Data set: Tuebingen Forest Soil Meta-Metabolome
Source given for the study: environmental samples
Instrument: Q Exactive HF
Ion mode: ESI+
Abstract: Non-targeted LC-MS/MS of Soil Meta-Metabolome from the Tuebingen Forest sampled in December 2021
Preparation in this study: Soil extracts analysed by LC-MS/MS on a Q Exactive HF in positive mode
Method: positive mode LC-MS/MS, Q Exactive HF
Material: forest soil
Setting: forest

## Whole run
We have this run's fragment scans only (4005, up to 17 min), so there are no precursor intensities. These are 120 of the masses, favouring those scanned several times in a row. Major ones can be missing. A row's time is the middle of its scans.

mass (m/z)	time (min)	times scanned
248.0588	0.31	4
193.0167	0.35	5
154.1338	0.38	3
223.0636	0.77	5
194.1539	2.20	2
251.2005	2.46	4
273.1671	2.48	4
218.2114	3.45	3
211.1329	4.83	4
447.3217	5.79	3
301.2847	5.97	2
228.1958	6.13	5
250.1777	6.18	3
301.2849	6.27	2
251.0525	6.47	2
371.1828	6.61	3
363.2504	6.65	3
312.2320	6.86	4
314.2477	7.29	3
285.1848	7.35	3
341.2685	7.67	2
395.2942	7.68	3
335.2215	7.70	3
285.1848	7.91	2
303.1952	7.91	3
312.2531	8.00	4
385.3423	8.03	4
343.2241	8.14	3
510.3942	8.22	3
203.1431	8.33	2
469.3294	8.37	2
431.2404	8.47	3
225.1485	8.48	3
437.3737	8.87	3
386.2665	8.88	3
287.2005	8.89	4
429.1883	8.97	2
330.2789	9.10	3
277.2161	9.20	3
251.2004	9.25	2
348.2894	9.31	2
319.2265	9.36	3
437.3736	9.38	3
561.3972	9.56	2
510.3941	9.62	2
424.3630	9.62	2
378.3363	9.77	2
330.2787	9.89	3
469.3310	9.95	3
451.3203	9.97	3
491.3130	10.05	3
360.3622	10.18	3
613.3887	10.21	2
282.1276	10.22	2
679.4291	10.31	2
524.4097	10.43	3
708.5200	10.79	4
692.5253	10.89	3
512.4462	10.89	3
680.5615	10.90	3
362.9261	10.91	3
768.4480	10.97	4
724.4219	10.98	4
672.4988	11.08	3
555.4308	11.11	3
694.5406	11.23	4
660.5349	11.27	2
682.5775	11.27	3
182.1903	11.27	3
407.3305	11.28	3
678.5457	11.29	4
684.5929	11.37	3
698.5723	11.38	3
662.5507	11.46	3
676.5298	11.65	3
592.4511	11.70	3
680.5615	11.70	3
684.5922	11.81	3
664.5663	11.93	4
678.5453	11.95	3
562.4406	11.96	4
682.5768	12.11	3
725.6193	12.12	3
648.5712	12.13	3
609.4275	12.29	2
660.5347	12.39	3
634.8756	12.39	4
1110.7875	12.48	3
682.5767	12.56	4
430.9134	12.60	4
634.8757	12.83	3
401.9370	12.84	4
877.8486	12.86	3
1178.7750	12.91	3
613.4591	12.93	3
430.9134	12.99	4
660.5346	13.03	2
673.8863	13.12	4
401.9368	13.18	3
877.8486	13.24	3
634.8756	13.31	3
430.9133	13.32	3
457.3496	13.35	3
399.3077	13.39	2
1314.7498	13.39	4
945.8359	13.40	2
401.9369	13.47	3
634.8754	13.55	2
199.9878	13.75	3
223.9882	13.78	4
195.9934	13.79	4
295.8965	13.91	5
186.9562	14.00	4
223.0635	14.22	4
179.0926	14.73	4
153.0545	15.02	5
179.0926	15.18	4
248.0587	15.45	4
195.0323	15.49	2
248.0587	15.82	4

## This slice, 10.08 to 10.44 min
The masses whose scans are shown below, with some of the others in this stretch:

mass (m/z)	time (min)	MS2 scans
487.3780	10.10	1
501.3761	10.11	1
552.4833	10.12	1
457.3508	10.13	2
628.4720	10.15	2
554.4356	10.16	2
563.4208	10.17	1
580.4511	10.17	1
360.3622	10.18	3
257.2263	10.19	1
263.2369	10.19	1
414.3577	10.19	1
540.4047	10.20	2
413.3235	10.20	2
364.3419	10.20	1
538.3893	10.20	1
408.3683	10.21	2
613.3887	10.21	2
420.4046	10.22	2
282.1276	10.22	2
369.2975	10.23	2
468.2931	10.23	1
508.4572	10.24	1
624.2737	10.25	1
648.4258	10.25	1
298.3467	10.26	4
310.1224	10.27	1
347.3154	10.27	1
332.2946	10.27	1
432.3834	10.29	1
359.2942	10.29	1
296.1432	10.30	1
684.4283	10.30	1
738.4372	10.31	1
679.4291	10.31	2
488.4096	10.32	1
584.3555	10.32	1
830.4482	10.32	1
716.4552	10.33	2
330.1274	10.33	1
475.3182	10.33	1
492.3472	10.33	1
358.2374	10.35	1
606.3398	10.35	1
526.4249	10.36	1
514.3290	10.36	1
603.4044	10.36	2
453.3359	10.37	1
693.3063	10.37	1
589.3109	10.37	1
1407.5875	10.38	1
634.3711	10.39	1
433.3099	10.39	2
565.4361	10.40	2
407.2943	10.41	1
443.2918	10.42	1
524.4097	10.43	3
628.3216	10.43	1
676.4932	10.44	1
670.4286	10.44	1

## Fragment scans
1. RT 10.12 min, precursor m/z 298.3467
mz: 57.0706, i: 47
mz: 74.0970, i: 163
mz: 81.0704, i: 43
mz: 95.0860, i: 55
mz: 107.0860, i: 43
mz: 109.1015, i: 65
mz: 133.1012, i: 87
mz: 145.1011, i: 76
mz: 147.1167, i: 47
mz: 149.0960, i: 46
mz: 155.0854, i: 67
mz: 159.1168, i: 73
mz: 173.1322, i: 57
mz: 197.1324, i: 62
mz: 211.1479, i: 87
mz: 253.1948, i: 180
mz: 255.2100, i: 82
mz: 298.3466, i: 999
Composition C20H44N+; not identified further.

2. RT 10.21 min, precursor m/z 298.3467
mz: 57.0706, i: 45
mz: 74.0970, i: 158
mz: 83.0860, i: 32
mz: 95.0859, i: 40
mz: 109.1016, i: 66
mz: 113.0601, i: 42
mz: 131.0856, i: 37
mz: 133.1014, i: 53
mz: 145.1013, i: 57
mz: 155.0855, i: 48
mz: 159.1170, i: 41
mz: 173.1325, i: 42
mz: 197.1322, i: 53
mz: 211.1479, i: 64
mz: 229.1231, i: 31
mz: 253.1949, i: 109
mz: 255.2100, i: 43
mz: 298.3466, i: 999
Composition C20H44N+; not identified further.

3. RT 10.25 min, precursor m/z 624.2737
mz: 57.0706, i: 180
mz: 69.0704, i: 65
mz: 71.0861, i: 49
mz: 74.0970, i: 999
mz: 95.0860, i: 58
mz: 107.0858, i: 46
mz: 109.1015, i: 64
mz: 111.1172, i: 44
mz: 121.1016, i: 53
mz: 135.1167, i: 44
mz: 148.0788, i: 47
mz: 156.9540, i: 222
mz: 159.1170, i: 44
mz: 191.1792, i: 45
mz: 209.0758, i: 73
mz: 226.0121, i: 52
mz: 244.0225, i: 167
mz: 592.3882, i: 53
Fragments with one fitting formula: 109.1015 C8H13+, 95.0860 C7H11+, 69.0704 C5H9+.

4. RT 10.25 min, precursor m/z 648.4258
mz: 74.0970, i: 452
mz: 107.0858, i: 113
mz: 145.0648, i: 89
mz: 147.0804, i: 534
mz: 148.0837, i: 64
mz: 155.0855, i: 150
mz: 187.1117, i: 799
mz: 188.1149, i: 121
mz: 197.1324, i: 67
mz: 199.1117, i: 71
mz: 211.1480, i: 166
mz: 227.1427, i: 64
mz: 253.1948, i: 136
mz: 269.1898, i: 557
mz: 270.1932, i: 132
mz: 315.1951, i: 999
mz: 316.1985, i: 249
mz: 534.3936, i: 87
Composition C40H58NO6+; not identified further. A better scan would help confirm this.
Peak formulas, by exact mass:
- 534.3936: C35H52NO3+ (loss of C5H6O3)
- 315.1951: C20H27O3+
- 269.1898: C19H25O+
- 253.1948: C19H25+
- 227.1427: C16H19O+
- 211.1480: C16H19+
- 199.1117: C14H15O+
- 197.1324: C15H17+
- 187.1117: C13H15O+
- 155.0855: C12H11+
- 147.0804: C10H11O+
- 145.0648: C10H9O+
- 107.0858: C8H11+

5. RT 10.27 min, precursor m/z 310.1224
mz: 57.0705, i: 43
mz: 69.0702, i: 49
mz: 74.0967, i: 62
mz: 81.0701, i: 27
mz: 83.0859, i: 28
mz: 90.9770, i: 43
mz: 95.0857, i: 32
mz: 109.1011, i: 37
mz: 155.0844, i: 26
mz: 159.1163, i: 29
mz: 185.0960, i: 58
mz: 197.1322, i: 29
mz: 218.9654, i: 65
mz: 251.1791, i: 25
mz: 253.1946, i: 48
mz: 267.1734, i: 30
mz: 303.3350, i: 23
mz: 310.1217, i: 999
Fragments with one fitting formula: 109.1011 C8H13+, 95.0857 C7H11+, 83.0859 C6H11+, 81.0701 C6H9+, 74.0967 C4H12N+, 69.0702 C5H9+.

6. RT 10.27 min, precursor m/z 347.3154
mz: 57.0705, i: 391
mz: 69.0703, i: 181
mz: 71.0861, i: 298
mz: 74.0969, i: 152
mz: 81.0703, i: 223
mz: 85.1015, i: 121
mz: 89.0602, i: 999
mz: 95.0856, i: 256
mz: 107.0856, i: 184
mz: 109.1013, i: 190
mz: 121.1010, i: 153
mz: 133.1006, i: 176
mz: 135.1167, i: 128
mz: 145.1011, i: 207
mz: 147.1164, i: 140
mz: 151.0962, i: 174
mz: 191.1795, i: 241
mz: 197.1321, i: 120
Likely formula C20H42O4 ([M+H]+, ion C20H43O4+). Class: Organooxygen compounds.
Candidates for C20H42O4 [M+H]+, with the chance of each:
- 52% 2-[2-(2-tetradecoxyethoxy)ethoxy]ethanol, CCCCCCCCCCCCCCOCCOCCOCCO
- 48% something else
Peak formulas, by exact mass:
- 151.0962: C6H15O4+ (loss of C14H28)
- 147.1164: C11H15+
- 109.1013: C8H13+
- 107.0856: C8H11+
- 95.0856: C7H11+
- 85.1015: C6H13+
- 81.0703: C6H9+
- 71.0861: C5H11+
- 69.0703: C5H9+
- 57.0705: C4H9+

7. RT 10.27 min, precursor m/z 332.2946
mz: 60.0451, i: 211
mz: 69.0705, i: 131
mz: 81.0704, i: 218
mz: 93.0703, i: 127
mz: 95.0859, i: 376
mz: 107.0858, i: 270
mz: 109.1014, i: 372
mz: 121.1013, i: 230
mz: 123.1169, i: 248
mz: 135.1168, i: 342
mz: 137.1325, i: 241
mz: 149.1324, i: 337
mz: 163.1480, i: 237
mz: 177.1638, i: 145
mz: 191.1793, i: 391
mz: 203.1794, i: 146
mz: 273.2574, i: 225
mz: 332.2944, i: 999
Likely formula C22H37NO ([M+H]+, ion C22H38NO+).
Candidates for C22H37NO [M+H]+, with the chance of each:
- 10% CC(=O)NCC=C(C)CCC=C(C)CCC=C(C)CCC=C(C)C
- 90% something else
Peak formulas, by exact mass:
- 332.2944: precursor
- 273.2574: C20H33+ (loss of C2H5NO)
- 203.1794: C15H23+ (loss of C7H15NO)
- 191.1793: C14H23+ (loss of C8H15NO)
- 177.1638: C13H21+ (loss of C9H17NO)
- 163.1480: C12H19+ (loss of C10H19NO)
- 149.1324: C11H17+ (loss of C11H21NO)
- 137.1325: C10H17+ (loss of C12H21NO)
- 123.1169: C9H15+
- 109.1014: C8H13+
- 107.0858: C8H11+
- 95.0859: C7H11+
- 93.0703: C7H9+
- 81.0704: C6H9+
- 69.0705: C5H9+
- 60.0451: C2H6NO+

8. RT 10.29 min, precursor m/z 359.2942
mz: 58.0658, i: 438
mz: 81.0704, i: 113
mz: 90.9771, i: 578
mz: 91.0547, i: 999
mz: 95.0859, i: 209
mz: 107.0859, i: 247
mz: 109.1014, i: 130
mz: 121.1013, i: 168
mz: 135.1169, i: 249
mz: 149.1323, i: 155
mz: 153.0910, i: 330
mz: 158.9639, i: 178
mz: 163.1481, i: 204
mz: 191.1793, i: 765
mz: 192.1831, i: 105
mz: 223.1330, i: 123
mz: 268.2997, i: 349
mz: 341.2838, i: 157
Composition C24H39O2+; not identified further.
Candidates for C24H38O2 [M+H]+, with the chance of each:
- 9% Bufanolide, CC12CCCCC1CCC1C2CCC2(C)C(C3CCC(=O)OC3)CCC12
- 5% CC(=O)OC1CCC2C3CCC4CC(=C(C)C)CCC4(C)C3CCC12C
- 86% something else
Peak formulas, by exact mass:
- 341.2838: C24H37O+ (loss of H2O)
- 191.1793: C14H23+ (loss of C10H16O2)
- 163.1481: C12H19+ (loss of C12H20O2)
- 153.0910: C9H13O2+
- 149.1323: C11H17+
- 109.1014: C8H13+
- 107.0859: C8H11+
- 95.0859: C7H11+
- 91.0547: C7H7+
- 81.0704: C6H9+

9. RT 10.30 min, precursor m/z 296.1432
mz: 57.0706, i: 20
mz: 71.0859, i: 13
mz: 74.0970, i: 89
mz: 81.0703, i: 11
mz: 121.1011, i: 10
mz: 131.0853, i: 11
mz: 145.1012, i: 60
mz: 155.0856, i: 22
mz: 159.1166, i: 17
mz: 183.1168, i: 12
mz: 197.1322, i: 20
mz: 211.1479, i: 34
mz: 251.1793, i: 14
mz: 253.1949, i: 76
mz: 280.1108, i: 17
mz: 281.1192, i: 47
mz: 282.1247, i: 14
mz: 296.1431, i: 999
Fragments with one fitting formula: 159.1166 C12H15+, 145.1012 C11H13+, 131.0853 C10H11+, 81.0703 C6H9+, 71.0859 C5H11+.

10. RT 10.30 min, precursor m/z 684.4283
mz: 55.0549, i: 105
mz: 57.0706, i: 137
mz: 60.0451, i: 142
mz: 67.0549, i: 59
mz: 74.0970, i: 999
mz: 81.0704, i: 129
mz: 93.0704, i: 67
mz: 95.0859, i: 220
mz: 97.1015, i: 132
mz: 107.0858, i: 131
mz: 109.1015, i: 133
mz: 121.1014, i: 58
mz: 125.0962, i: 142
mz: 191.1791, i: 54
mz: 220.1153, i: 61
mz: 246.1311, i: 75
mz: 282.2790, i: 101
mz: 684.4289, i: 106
Fragments with one fitting formula: 125.0962 C8H13O+, 109.1015 C8H13+, 107.0858 C8H11+, 97.1015 C7H13+, 95.0859 C7H11+, 93.0704 C7H9+, 81.0704 C6H9+.

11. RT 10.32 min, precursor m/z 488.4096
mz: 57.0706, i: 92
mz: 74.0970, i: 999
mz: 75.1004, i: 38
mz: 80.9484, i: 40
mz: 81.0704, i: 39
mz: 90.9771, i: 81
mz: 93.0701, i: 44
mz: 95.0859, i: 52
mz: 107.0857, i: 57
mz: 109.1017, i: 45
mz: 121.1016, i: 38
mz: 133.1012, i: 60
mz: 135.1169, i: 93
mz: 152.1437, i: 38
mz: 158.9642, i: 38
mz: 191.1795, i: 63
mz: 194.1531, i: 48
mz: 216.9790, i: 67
Likely formula C31H53NO3 ([M+H]+, ion C31H54NO3+).
Peak formulas, by exact mass:
- 191.1795: C14H23+
- 109.1017: C8H13+
- 107.0857: C8H11+
- 95.0859: C7H11+
- 93.0701: C7H9+
- 74.0970: C4H12N+
- 57.0706: C4H9+

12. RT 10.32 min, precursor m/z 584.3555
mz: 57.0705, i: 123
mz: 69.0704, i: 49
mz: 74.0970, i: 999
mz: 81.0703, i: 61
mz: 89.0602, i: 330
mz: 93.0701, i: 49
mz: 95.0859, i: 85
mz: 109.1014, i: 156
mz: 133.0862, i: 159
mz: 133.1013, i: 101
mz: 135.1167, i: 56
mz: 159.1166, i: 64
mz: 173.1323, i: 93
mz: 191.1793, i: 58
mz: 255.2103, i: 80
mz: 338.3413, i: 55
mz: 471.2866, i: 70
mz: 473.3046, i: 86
Fragments with one fitting formula: 173.1323 C13H17+, 159.1166 C12H15+, 109.1014 C8H13+, 95.0859 C7H11+, 89.0602 C4H9O2+, 81.0703 C6H9+, 74.0970 C4H12N+. Often a marker: 89.0602 (polyethylene glycol unit); isomers are possible. Tentative formulas, best first: C32H51NNaO7+, score 0.11.

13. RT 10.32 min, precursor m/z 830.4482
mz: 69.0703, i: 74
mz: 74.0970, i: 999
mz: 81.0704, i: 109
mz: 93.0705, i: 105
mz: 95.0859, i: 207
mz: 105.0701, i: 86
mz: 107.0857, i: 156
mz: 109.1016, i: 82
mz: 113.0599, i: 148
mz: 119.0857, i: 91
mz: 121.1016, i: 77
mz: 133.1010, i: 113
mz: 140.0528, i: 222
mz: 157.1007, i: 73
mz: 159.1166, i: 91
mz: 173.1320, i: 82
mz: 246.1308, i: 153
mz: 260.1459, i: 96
Fragments with one fitting formula: 159.1166 C12H15+, 119.0857 C9H11+, 113.0599 C6H9O2+, 109.1016 C8H13+, 107.0857 C8H11+, 105.0701 C8H9+, 95.0859 C7H11+, 81.0704 C6H9+, 74.0970 C4H12N+, 69.0703 C5H9+.

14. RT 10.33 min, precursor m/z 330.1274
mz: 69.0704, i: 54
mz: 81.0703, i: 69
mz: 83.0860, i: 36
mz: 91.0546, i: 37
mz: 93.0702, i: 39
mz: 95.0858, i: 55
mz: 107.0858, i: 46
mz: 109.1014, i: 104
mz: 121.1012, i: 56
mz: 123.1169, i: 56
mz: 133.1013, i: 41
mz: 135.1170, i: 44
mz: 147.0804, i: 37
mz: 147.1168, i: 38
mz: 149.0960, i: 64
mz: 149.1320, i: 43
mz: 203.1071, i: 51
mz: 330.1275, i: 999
Fragments with one fitting formula: 149.0960 C10H13O+, 147.1168 C11H15+, 123.1169 C9H15+, 109.1014 C8H13+, 107.0858 C8H11+, 95.0858 C7H11+, 93.0702 C7H9+, 91.0546 C7H7+, 83.0860 C6H11+, 81.0703 C6H9+, 69.0704 C5H9+. Often a marker: 91.0546 (benzyl or tropylium); isomers are possible. Tentative formulas, best first: C17H20N3O2S+, score 0.13.

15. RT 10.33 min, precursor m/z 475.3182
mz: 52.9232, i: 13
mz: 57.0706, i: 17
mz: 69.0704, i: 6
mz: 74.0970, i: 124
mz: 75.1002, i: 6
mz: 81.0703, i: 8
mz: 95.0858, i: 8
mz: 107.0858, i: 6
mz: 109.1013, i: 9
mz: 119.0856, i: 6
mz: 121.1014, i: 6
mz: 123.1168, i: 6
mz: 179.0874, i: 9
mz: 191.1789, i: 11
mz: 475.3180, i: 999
Composition C30H44NaO3+; not identified further. This ion alone may not settle the call.

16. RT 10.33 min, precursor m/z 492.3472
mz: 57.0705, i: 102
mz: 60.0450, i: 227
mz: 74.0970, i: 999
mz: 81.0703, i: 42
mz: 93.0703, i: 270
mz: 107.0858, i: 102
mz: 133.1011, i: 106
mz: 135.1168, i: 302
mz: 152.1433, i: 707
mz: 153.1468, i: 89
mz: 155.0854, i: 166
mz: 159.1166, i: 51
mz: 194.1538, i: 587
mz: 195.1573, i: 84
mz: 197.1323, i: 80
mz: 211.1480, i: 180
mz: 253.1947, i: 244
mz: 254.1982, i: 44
Best ion formula, uncertain: C32H46NO3+. This ion alone may not settle the call.
Peak formulas, by exact mass:
- 253.1947: C19H25+
- 211.1480: C16H19+
- 197.1323: C15H17+
- 194.1538: C12H20NO+
- 159.1166: C12H15+
- 155.0854: C12H11+
- 152.1433: C10H18N+
- 107.0858: C8H11+
- 93.0703: C7H9+
- 81.0703: C6H9+
- 74.0970: C4H12N+
- 60.0450: C2H6NO+
- 57.0705: C4H9+

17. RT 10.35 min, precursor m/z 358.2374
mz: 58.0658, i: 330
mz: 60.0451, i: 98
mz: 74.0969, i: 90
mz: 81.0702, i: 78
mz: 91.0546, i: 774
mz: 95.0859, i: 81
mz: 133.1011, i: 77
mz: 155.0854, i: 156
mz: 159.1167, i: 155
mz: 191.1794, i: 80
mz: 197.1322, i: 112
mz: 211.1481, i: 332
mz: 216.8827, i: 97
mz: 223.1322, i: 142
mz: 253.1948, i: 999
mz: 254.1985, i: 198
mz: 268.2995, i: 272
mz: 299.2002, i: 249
Tentative formulas, best first: C22H32NO3+, score 0.79. Top candidate: [M+H]+ of C22H31NO3. If C22H32NO3+: fragment formulas: 299.2002 C20H27O2+, 253.1948 C19H25+, 223.1322 C13H19O3+, 211.1481 C16H19+, 197.1322 C15H17+, 191.1794 C14H23+, 159.1167 C12H15+, 155.0854 C12H11+, 95.0859 C7H11+, 91.0546 C7H7+, 81.0702 C6H9+, 74.0969 C4H12N+, 60.0451 C2H6NO+, 58.0658 C3H8N+. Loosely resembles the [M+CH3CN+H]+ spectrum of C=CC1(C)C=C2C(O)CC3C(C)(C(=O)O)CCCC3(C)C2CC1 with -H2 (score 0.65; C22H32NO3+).

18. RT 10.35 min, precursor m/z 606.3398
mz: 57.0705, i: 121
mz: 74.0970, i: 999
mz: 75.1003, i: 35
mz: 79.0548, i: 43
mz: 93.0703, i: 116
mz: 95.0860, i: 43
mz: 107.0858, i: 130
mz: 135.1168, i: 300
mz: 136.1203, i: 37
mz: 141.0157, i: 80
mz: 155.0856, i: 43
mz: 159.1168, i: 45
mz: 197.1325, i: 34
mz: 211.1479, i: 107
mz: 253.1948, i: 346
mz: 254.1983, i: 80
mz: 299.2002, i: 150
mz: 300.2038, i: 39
Fragments with one fitting formula: 107.0858 C8H11+, 93.0703 C7H9+.

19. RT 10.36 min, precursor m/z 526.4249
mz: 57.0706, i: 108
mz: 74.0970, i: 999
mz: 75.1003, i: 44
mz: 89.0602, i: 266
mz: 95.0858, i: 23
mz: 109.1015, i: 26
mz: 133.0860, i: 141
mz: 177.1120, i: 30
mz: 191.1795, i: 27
Composition C34H56NO3+; not identified further.
Peak formulas, by exact mass:
- 74.0970: C4H12N+
- 57.0706: C4H9+

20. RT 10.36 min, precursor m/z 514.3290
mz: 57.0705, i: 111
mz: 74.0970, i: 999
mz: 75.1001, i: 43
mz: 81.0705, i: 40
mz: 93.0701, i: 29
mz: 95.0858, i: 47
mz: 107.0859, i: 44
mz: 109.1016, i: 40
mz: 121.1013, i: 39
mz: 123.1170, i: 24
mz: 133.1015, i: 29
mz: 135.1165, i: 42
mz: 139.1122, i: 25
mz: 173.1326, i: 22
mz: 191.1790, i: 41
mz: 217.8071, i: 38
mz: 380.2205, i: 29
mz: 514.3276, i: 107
Tentative formulas, best first: C27H49NO6P+, score 0.53. Top candidate: [M+H]+ of C27H48NO6P. If C27H49NO6P+: fragments: 191.1790 C14H23+, 107.0859 C8H11+, 95.0858 C7H11+, 81.0705 C6H9+, 74.0970 C4H12N+, 57.0705 C4H9+.

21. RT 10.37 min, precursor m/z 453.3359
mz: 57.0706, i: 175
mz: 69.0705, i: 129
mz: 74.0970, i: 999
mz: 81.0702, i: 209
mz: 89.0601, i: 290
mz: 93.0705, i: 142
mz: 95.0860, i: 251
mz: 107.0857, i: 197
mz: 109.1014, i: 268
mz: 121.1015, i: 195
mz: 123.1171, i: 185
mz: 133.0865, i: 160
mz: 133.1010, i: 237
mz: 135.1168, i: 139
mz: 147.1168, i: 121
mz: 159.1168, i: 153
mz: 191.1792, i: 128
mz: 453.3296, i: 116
Composition C30H45O3+; not identified further.
Peak formulas, by exact mass:
- 191.1792: C14H23+
- 159.1168: C12H15+
- 147.1168: C11H15+
- 123.1171: C9H15+
- 109.1014: C8H13+
- 107.0857: C8H11+
- 95.0860: C7H11+
- 93.0705: C7H9+
- 81.0702: C6H9+
- 69.0705: C5H9+
- 57.0706: C4H9+

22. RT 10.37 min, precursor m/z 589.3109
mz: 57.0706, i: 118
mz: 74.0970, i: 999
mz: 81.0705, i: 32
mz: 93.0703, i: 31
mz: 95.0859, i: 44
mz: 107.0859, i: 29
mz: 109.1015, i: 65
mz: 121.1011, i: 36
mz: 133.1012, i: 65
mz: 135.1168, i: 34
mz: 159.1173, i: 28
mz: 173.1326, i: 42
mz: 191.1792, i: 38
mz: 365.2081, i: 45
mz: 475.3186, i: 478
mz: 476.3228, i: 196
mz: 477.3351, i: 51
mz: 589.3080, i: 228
Fragments with one fitting formula: 109.1015 C8H13+.

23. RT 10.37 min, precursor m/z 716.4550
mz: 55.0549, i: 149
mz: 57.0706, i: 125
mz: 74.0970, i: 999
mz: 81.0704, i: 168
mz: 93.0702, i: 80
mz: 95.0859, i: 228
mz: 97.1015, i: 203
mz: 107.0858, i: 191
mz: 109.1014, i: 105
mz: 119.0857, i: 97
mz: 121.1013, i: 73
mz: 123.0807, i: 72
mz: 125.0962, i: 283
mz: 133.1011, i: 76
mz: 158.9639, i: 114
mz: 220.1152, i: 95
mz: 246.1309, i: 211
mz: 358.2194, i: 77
Fragments with one fitting formula: 125.0962 C8H13O+, 123.0807 C8H11O+, 119.0857 C9H11+, 109.1014 C8H13+, 107.0858 C8H11+, 97.1015 C7H13+, 95.0859 C7H11+, 93.0702 C7H9+, 81.0704 C6H9+.

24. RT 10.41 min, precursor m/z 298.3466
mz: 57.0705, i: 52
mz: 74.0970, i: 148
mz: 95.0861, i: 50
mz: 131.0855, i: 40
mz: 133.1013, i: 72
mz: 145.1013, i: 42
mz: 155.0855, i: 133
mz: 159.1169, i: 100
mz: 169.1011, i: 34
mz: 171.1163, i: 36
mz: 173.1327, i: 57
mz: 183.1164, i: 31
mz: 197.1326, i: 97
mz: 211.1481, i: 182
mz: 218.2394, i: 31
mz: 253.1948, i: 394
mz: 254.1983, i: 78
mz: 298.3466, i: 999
Composition C20H44N+; not identified further.

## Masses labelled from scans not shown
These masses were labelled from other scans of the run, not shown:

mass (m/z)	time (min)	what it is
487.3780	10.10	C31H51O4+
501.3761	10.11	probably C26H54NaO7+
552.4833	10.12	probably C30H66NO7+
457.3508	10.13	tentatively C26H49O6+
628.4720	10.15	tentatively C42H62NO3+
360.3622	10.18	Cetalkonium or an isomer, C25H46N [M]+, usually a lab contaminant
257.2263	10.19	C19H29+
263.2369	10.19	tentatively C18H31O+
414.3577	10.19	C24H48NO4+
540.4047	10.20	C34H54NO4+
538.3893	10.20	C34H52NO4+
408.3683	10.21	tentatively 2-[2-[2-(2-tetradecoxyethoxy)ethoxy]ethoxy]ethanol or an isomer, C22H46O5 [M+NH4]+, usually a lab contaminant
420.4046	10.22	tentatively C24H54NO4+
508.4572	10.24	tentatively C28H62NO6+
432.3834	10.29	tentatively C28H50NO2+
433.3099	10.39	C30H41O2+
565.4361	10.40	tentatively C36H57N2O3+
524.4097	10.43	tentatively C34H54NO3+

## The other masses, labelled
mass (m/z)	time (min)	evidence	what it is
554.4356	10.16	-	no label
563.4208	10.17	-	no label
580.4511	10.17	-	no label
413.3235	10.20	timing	probably [M+Na]+ of the molecule that gives 408.3683 (C22H46O5), usually a lab contaminant
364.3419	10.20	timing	probably [M+NH4]+ of the molecule that gives 347.3154 (C20H42O4)
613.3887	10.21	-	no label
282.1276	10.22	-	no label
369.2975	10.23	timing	probably [M+Na]+ of the molecule that gives 347.3154 (C20H42O4)
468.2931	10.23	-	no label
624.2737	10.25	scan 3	no label
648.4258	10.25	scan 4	probably C40H58NO6+
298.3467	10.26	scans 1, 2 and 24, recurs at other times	probably C20H44N+ (perhaps background, or a peak's tail)
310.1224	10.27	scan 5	no label
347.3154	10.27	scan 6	probably C20H42O4 [M+H]+
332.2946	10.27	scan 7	probably C22H37NO [M+H]+
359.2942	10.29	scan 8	C24H39O2+
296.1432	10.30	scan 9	no label
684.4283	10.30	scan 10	no label
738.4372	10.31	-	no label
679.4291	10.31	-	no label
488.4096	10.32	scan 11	probably C31H53NO3 [M+H]+
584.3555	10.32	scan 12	no label
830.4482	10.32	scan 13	no label
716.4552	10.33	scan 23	no label
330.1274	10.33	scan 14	no label
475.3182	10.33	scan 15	probably C30H44NaO3+
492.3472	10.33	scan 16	tentatively C32H46NO3+
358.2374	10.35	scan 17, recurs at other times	no label (perhaps background, or a peak's tail)
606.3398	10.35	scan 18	no label
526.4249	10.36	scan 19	C34H56NO3+
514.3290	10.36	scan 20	no label
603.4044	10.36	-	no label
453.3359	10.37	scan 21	C30H45O3+
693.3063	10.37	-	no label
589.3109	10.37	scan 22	no label
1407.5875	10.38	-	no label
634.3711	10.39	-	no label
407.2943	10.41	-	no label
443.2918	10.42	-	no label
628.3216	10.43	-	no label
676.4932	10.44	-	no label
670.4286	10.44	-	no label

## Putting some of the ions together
- At 10.21 min, 2 masses probably come from one molecule, tentatively 2-[2-[2-(2-tetradecoxyethoxy)ethoxy]ethoxy]ethanol or an isomer (C22H46O5), usually a lab contaminant: 408.3683 [M+NH4]+ and 413.3235 [M+Na]+.
- At 10.27 min, 3 masses probably come from one molecule, C20H42O4: 347.3154 [M+H]+, 369.2975 [M+Na]+ and 364.3419 [M+NH4]+.